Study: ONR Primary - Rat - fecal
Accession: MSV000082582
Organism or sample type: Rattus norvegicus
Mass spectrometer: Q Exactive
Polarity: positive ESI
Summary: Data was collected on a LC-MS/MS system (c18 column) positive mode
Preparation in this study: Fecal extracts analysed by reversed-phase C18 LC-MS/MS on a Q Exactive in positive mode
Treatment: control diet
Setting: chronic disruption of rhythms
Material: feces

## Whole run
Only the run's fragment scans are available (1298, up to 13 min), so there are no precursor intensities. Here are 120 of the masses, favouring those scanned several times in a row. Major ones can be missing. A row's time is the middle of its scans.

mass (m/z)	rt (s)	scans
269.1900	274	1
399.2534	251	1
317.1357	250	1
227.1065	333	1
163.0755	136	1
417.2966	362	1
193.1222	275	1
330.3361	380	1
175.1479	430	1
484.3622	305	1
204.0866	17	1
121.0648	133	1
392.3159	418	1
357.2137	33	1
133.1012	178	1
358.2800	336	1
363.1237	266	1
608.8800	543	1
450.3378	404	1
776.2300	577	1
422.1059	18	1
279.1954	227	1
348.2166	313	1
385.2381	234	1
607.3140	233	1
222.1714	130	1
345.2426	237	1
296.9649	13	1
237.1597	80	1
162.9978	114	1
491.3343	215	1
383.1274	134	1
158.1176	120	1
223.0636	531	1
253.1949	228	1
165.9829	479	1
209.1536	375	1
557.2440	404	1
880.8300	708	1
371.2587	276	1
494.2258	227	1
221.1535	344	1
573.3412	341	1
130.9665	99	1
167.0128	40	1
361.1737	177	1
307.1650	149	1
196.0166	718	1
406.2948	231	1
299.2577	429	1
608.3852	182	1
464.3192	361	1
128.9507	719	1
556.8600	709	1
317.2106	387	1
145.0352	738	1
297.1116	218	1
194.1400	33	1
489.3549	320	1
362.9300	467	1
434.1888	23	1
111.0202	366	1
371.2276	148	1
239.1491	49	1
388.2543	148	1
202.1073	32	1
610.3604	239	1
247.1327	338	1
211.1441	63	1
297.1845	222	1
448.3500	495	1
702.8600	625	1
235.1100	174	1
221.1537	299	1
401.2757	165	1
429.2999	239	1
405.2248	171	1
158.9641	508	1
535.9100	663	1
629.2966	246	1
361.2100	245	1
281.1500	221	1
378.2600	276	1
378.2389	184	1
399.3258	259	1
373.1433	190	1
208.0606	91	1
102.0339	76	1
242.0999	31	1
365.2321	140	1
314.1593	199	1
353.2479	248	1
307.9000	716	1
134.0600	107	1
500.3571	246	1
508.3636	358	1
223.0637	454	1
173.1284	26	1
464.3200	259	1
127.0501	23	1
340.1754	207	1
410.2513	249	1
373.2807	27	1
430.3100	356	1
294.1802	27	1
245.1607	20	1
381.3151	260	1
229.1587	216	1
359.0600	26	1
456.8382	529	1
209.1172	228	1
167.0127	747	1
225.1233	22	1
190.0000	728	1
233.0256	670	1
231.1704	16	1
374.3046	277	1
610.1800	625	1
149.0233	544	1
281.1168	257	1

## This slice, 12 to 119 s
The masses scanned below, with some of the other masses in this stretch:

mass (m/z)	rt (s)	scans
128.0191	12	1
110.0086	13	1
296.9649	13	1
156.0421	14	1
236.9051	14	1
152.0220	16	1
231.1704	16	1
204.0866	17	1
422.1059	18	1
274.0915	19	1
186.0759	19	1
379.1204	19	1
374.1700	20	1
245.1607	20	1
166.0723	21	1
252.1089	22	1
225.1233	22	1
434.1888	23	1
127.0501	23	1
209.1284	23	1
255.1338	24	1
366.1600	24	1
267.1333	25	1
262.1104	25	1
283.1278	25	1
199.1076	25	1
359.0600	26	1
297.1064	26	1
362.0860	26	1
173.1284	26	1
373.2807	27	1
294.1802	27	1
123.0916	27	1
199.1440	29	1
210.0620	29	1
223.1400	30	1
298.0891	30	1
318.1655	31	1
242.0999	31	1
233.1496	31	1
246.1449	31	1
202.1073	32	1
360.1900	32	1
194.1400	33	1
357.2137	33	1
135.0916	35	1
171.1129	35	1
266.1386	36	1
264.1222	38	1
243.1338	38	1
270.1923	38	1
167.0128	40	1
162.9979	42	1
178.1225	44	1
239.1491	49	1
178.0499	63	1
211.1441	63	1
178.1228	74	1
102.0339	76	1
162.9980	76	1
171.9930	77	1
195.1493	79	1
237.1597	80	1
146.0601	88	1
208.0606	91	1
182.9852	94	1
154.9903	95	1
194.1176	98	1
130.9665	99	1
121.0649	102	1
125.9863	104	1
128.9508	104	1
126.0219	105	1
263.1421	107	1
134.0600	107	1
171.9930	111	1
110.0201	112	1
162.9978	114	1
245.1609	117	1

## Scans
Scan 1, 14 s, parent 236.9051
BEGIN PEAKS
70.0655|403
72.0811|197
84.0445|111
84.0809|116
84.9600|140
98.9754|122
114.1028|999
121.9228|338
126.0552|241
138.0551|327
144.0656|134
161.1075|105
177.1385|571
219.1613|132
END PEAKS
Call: Unknown.

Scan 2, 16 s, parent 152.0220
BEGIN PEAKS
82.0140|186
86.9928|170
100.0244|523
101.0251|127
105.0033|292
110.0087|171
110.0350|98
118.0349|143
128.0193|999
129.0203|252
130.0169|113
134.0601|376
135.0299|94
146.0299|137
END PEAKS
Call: Neutral losses: H2S to 118.0349.

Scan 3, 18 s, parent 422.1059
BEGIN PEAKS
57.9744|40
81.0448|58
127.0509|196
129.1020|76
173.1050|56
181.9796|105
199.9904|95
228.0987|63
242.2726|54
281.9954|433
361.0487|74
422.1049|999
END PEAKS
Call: Small ions: 127.0509 C5H7N2O2+, 81.0448 C4H5N2+.

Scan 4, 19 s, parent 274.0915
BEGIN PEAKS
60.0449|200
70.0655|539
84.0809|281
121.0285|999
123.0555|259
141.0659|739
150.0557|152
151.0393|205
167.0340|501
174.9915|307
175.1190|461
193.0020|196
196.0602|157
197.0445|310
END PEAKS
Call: [M+H-2H2O]+ of C11H19NO9; a weak lead is N-acetylneuraminate, CC(=O)NC1C(O)CC(O)(C(=O)O)OC1C(O)C(O)CO or something close to it.
Assigned peaks: 60.0449 = C2H6NO+; 70.0655 = C4H8N+; 84.0809 = C5H10N+ loss of C6H6O7; 121.0285 = C7H5O2+ loss of C4H11NO5; 150.0557 = C8H8NO2+ loss of C3H8O5; 151.0393 = C8H7O3+ loss of C3H9NO4; 167.0340 = C8H7O4+ loss of C3H9NO3; 196.0602 = C9H10NO4+ loss of C2H6O3; 197.0445 = C9H9O5+ loss of C2H7NO2
Candidates, with the chance of each: N-acetylneuraminate, CC(=O)NC1C(O)CC(O)(C(=O)O)OC1C(O)C(O)CO as [M+H-2H2O]+, p=48%; 5-N-Acetyl-2-deoxy-2,3-didehydro-neuraminic acid, CC(=O)NC1C(O)C=C(C(=O)O)OC1C(O)C(O)CO as [M+H-H2O]+, p=21%; N-acetyl-2,7-anhydro-alpha-neuraminic acid, CC(=O)NC1C(O)CC2(C(=O)O)OC(C(O)CO)C1O2 as [M+H-H2O]+, p=4%; Aceneuramic acid, CC(=O)NC(C(O)CC(=O)C(=O)O)C(O)C(O)C(O)CO as [M+H-2H2O]+, p=4%; CC(=O)NC1C2CC(O)(OC1C(O)C(O)CO)C(=O)O2 as [M+H-H2O]+, p=3%; something else, p=20%

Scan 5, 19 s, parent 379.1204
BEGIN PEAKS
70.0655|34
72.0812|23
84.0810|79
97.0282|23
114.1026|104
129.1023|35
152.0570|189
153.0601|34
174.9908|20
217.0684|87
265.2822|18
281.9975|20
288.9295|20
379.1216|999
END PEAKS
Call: Neutral losses: C6H10O5 to 217.0684. Small ions: 129.1023 C6H13N2O+, 114.1026 C5H12N3+, 97.0282 C5H5O2+, 84.0810 C5H10N+, 72.0812 C4H10N+, 70.0655 C4H8N+.

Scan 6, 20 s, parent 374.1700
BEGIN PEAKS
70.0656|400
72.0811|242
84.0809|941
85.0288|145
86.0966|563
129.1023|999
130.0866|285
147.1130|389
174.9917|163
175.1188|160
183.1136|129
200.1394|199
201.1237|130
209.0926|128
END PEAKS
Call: Small ions: 147.1130 C6H15N2O2+, 130.0866 C6H12NO2+, 129.1023 C6H13N2O+, 86.0966 C5H12N+, 85.0288 C4H5O2+, 84.0809 C5H10N+, 72.0811 C4H10N+, 70.0656 C4H8N+.

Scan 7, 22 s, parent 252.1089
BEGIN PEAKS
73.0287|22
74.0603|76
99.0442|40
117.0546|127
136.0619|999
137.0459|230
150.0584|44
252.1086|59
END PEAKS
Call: Level 2: Deoxyadenosine | C10H13N5O3 | [M+H]+ | c12ncn(C3CC(O)C(CO)O3)c1ncnc2N The spectrum does not separate it from 5'-deoxyadenosine (CC1OC(n2cnc3c(N)ncnc32)C(O)C1O). Belongs to Nucleosides, nucleotides, and analogues > Purine nucleosides.
Assigned peaks: 73.0287 = C3H5O2+ loss of C7H9N5O; 99.0442 = C5H7O2+ loss of C5H7N5O; 117.0546 = C5H9O3+ loss of C5H5N5; 136.0619 = C5H6N5+ loss of C5H8O3; 252.1086 = precursor

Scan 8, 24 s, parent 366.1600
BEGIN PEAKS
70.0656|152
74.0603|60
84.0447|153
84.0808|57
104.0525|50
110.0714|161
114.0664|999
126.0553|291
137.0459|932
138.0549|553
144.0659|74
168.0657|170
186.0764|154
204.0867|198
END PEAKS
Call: Small ions: 168.0657 C8H10NO3+, 144.0659 C6H10NO3+, 138.0549 C7H8NO2+, 137.0459 C5H5N4O+, 126.0553 C6H8NO2+, 114.0664 C4H8N3O+, 110.0714 C5H8N3+, 84.0808 C5H10N+, 84.0447 C4H6NO+, 74.0603 C3H8NO+, 70.0656 C4H8N+.

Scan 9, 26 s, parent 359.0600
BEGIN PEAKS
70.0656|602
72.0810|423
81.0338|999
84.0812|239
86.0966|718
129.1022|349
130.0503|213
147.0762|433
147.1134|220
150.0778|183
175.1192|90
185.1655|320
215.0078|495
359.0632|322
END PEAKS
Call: [M+Na]+ of C11H17N2O8P; a weak lead is COP(=O)(O)OCC1OC(n2cc(C)c(=O)[nH]c2=O)CC1O or something close to it.
Assigned peaks: 70.0656 = C4H8N+; 72.0810 = C4H10N+; 81.0338 = C5H5O+; 84.0812 = C5H10N+; 86.0966 = C5H12N+; 129.1022 = C6H13N2O+; 130.0503 = C5H8NO3+; 147.0762 = C5H11N2O3+; 147.1134 = C6H15N2O2+; 215.0078 = C6H9NaO5P+ loss of C5H8N2O3; 359.0632 = precursor
Candidates for C11H17N2O8P [M+Na]+, with the chance of each: COP(=O)(O)OCC1OC(n2cc(C)c(=O)[nH]c2=O)CC1O, p=20%; Cc1cn(C2CC(O)C(COCP(=O)(O)O)O2)c(=O)[nH]c1=O, p=8%; Cc1cn(C2CC(O)C(C)(OCP(=O)(O)O)O2)c(=O)[nH]c1=O, p=4%; something else, p=68%

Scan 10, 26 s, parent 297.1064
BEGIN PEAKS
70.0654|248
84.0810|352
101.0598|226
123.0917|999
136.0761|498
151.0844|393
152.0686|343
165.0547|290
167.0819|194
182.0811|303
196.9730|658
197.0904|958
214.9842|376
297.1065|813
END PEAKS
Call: Small ions: 167.0819 C8H11N2O2+, 136.0761 C8H10NO+, 123.0917 C7H11N2+, 101.0598 C5H9O2+, 84.0810 C5H10N+, 70.0654 C4H8N+.

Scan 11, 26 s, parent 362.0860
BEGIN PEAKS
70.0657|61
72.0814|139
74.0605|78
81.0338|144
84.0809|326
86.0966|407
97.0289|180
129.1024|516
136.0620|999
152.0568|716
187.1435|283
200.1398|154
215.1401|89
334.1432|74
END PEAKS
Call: C11H17N5O7P+; most likely C11H16N5O7P as [M+H]+. No structure assigned. A better scan would help confirm this.
Assigned peaks: 70.0657 = C4H8N+; 72.0814 = C4H10N+; 74.0605 = C3H8NO+; 81.0338 = C5H5O+; 84.0809 = C5H10N+; 86.0966 = C5H12N+; 97.0289 = C5H5O2+; 129.1024 = C6H13N2O+; 136.0620 = C5H6N5+; 152.0568 = C5H6N5O+
Candidates for C11H16N5O7P [M+H]+, with the chance of each: COP(=O)(O)OCC1OC(n2cnc3c(N)ncnc32)C(O)C1O, p=19%; 2'-O-methyladenosine 5'-monophosphate, COC1C(O)C(COP(=O)(O)O)OC1n1cnc2c(N)ncnc21, p=4%; something else, p=77%

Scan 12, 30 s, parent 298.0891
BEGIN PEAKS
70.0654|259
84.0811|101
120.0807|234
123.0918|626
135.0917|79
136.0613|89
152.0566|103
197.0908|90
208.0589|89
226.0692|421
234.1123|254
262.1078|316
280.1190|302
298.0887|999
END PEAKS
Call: Composition C11H17NNaO7+; not identified further. A better scan would help confirm this.

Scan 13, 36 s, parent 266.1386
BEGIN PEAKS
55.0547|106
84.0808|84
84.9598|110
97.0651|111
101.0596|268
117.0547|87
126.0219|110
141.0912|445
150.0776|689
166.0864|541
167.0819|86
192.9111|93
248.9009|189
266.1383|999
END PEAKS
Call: Ion formula probably C14H20NO4+.
Assigned peaks: 55.0547 = C4H7+; 84.0808 = C5H10N+ loss of C9H10O4; 97.0651 = C6H9O+ loss of C8H11NO3; 101.0596 = C5H9O2+ loss of C9H11NO2; 117.0547 = C5H9O3+ loss of C9H11NO; 141.0912 = C8H13O2+ loss of C6H7NO2; 166.0864 = C9H12NO2+ loss of C5H8O2; 266.1383 = precursor

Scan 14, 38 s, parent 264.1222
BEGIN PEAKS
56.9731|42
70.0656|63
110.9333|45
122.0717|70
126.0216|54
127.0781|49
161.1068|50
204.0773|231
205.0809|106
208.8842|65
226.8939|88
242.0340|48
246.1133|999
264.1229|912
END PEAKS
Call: Ranked ion formulas (unconfirmed): C14H18NO4+ 0.62. If right, neutral C14H17NO4, [M+H]+. Assuming C14H18NO4+: assigned product ions: 246.1133 C14H16NO3+, 70.0656 C4H8N+.

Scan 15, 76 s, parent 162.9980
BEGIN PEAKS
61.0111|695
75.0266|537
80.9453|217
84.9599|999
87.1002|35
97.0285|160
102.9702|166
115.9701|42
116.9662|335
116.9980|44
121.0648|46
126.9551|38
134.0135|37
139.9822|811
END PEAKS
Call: Likely inorganic or metal-containing ion.

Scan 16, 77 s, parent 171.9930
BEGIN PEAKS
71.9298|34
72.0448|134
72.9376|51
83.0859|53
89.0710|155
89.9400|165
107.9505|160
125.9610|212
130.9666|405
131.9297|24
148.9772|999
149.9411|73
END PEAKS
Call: Likely inorganic or metal-containing ion.

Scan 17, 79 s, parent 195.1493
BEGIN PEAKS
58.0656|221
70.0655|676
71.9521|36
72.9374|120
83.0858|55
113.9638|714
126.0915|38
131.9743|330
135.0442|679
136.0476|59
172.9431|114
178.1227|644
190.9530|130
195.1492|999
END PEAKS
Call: C11H19N2O+; most likely C11H15NO as [M+NH4]+. No structure assigned.

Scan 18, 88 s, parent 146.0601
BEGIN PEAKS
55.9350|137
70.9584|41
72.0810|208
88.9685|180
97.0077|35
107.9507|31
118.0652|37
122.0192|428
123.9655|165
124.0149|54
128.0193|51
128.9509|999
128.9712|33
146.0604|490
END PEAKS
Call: Composition C9H8NO+; not identified further. A better scan would help confirm this. Much of the strong signal is not assigned to this ion.

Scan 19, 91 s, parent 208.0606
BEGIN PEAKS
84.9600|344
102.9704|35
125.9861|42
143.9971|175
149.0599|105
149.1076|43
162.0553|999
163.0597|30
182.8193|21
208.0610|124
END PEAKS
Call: C10H10NO4+; most likely C10H9NO4 as [M+H]+. No structure assigned.
Assigned peaks: 149.0599 = C9H9O2+ loss of CHNO2; 162.0553 = C9H8NO2+ loss of CH2O2; 208.0610 = precursor

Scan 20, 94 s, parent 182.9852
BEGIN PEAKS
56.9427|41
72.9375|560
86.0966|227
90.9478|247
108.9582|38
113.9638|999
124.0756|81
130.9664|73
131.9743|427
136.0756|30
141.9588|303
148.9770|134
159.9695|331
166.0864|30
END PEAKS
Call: Likely inorganic or metal-containing ion.

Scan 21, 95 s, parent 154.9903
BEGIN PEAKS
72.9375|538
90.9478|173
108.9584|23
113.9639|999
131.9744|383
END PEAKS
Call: Likely inorganic or metal-containing ion.

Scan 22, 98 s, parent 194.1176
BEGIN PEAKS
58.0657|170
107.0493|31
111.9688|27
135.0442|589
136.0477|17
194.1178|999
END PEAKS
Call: [M]+ of C11H16NO2; a weak lead is (4-carboxyphenyl)methyl-trimethylazanium, C[N+](C)(C)Cc1ccc(C(=O)O)cc1 or something close to it.
Assigned peaks: 58.0657 = C3H8N+ loss of C8H8O2; 107.0493 = C7H7O+ loss of C4H9NO; 135.0442 = C8H7O2+ loss of C3H9N; 194.1178 = precursor
Candidates for C11H16NO2 [M]+, with the chance of each: (4-carboxyphenyl)methyl-trimethylazanium, C[N+](C)(C)Cc1ccc(C(=O)O)cc1, p=48%; (3-carboxyphenyl)methyl-trimethylazanium, C[N+](C)(C)Cc1cccc(C(=O)O)c1, p=6%; something else, p=46%

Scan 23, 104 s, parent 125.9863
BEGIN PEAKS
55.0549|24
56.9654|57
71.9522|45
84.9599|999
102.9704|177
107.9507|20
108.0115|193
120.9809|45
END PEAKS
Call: Likely inorganic or metal-containing ion. A better scan would help confirm this.

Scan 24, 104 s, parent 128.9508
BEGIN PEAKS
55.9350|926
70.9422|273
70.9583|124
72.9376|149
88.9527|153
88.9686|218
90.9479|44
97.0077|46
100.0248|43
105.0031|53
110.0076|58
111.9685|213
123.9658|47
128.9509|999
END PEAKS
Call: Likely inorganic or metal-containing ion.

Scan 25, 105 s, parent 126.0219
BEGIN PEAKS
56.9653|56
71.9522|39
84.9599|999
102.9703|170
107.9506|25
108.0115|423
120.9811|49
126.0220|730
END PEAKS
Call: Composition C2H8NO3S+; not identified further. May be an in-source fragment. Much of the strong signal is not assigned to this ion.

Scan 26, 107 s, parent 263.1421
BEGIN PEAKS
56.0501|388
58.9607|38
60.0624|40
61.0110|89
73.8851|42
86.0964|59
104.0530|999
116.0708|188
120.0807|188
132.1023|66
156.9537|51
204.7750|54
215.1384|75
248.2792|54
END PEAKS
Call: C11H23N2O3S+; most likely C11H22N2O3S as [M+H]+. No structure assigned. Likely class: Carboxylic acids and derivatives.
Assigned peaks: 56.0501 = C3H6N+; 61.0110 = C2H5S+; 86.0964 = C5H12N+ loss of C6H11NO3S; 104.0530 = C4H10NS+ loss of C7H13NO3; 116.0708 = C5H10NO2+ loss of C6H13NOS; 120.0807 = C8H10N+; 132.1023 = C6H14NO2+ loss of C5H9NOS; 215.1384 = C10H19N2O3+ loss of CH4S

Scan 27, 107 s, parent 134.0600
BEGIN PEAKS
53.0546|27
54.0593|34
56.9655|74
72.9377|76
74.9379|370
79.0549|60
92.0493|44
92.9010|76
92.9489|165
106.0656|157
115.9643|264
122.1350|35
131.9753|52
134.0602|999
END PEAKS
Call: Composition C8H8NO+; not identified further.

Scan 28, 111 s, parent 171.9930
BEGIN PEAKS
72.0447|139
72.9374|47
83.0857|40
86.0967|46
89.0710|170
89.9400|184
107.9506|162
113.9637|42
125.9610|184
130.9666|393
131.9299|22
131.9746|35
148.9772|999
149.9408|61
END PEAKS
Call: Likely inorganic or metal-containing ion.

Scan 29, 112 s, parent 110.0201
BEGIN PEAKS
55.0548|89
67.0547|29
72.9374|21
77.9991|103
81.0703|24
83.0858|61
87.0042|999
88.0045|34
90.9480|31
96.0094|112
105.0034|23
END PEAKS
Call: Likely inorganic or metal-containing ion. A better scan would help confirm this.

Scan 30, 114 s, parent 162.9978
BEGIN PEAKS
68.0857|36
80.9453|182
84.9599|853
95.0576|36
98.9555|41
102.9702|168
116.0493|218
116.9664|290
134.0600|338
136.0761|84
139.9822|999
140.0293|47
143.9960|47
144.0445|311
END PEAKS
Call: Likely inorganic or metal-containing ion.

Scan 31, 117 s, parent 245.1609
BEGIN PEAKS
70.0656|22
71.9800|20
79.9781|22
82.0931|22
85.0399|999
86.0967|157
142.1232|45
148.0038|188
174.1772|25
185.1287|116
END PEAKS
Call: Ranked ion formulas (unconfirmed): C10H21N4O3+ 0.56. If right, neutral C10H20N4O3, [M+H]+. Assuming C10H21N4O3+: assigned ions: 185.1287 C9H17N2O2+, 142.1232 C8H16NO+, 86.0967 C5H12N+, 85.0399 C3H5N2O+.

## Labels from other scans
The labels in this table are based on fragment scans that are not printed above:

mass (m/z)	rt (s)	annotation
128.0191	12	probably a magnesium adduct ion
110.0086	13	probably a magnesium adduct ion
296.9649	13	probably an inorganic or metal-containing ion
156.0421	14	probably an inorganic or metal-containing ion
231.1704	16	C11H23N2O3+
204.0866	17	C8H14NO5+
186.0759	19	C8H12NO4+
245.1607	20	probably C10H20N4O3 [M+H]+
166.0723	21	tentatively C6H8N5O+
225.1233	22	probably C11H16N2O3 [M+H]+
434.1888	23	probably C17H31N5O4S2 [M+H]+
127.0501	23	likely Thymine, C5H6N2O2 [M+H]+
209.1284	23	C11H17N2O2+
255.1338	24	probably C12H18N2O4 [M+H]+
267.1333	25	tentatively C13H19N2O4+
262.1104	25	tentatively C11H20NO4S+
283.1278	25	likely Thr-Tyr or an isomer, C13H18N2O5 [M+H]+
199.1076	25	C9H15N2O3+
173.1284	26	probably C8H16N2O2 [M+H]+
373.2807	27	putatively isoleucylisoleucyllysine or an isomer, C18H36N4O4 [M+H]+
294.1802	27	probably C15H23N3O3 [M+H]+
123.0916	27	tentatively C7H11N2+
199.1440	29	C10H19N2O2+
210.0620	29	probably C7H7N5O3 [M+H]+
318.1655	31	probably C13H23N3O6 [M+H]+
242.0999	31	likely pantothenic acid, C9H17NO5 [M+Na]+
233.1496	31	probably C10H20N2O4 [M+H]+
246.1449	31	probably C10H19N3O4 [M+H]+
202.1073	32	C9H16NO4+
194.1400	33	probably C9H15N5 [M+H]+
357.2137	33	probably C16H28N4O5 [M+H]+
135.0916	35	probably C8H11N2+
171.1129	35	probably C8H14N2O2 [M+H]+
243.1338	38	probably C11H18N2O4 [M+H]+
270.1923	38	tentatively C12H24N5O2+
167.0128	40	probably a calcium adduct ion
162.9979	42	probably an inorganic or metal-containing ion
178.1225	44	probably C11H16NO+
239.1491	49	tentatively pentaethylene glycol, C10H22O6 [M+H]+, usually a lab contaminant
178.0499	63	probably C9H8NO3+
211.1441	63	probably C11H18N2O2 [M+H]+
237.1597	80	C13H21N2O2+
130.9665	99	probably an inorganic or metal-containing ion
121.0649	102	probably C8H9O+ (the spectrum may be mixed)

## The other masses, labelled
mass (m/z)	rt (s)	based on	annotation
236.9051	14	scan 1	not assigned
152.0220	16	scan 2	not assigned
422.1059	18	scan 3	not assigned
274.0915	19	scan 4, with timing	tentatively N-acetylneuraminate or an isomer, C11H19NO9 [M+H-2H2O]+, though it may just be [M+Na]+ of the molecule that gives 252.1089 (putatively Deoxyadenosine or an isomer)
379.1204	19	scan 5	not assigned
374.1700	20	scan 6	not assigned
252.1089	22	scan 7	putatively Deoxyadenosine or an isomer, C10H13N5O3 [M+H]+
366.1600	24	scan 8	not assigned
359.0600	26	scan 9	tentatively COP(=O)(O)OCC1OC(n2cc(C)c(=O)[nH]c2=O)CC1O or an isomer, C11H17N2O8P [M+Na]+
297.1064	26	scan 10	not assigned
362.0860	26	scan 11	probably C11H16N5O7P [M+H]+
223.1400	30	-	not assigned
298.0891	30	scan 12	probably C11H17NNaO7+
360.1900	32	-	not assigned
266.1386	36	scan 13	tentatively C14H20NO4+
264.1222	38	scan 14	not assigned
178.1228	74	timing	probably [M+H]+ of the molecule that gives 195.1493 (C11H15NO)
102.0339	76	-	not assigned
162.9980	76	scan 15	probably an inorganic or metal-containing ion
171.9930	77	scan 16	probably an inorganic or metal-containing ion
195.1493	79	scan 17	probably C11H15NO [M+NH4]+
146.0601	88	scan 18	probably C9H8NO+ (the spectrum may be mixed)
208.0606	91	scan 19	probably C10H9NO4 [M+H]+
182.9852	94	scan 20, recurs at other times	probably an inorganic or metal-containing ion (perhaps background, or a peak's tail)
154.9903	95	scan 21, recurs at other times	probably an inorganic or metal-containing ion (perhaps background, or a peak's tail)
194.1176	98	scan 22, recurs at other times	tentatively (4-carboxyphenyl)methyl-trimethylazanium or an isomer, C11H16NO2 [M]+, usually a lab contaminant (perhaps background, or a peak's tail)
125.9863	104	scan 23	probably an inorganic or metal-containing ion
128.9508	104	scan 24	probably an inorganic or metal-containing ion
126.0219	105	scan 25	probably C2H8NO3S+ (the spectrum may be mixed)
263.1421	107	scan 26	probably C11H22N2O3S [M+H]+
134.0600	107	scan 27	probably C8H8NO+
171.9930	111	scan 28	probably an inorganic or metal-containing ion
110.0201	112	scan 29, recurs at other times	probably an inorganic or metal-containing ion (perhaps background, or a peak's tail)
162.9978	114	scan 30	probably an inorganic or metal-containing ion
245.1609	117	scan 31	not assigned

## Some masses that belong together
- At 79 s, 2 masses probably come from one molecule, C11H15NO: 195.1493 [M+NH4]+ and 178.1228 [M+H]+.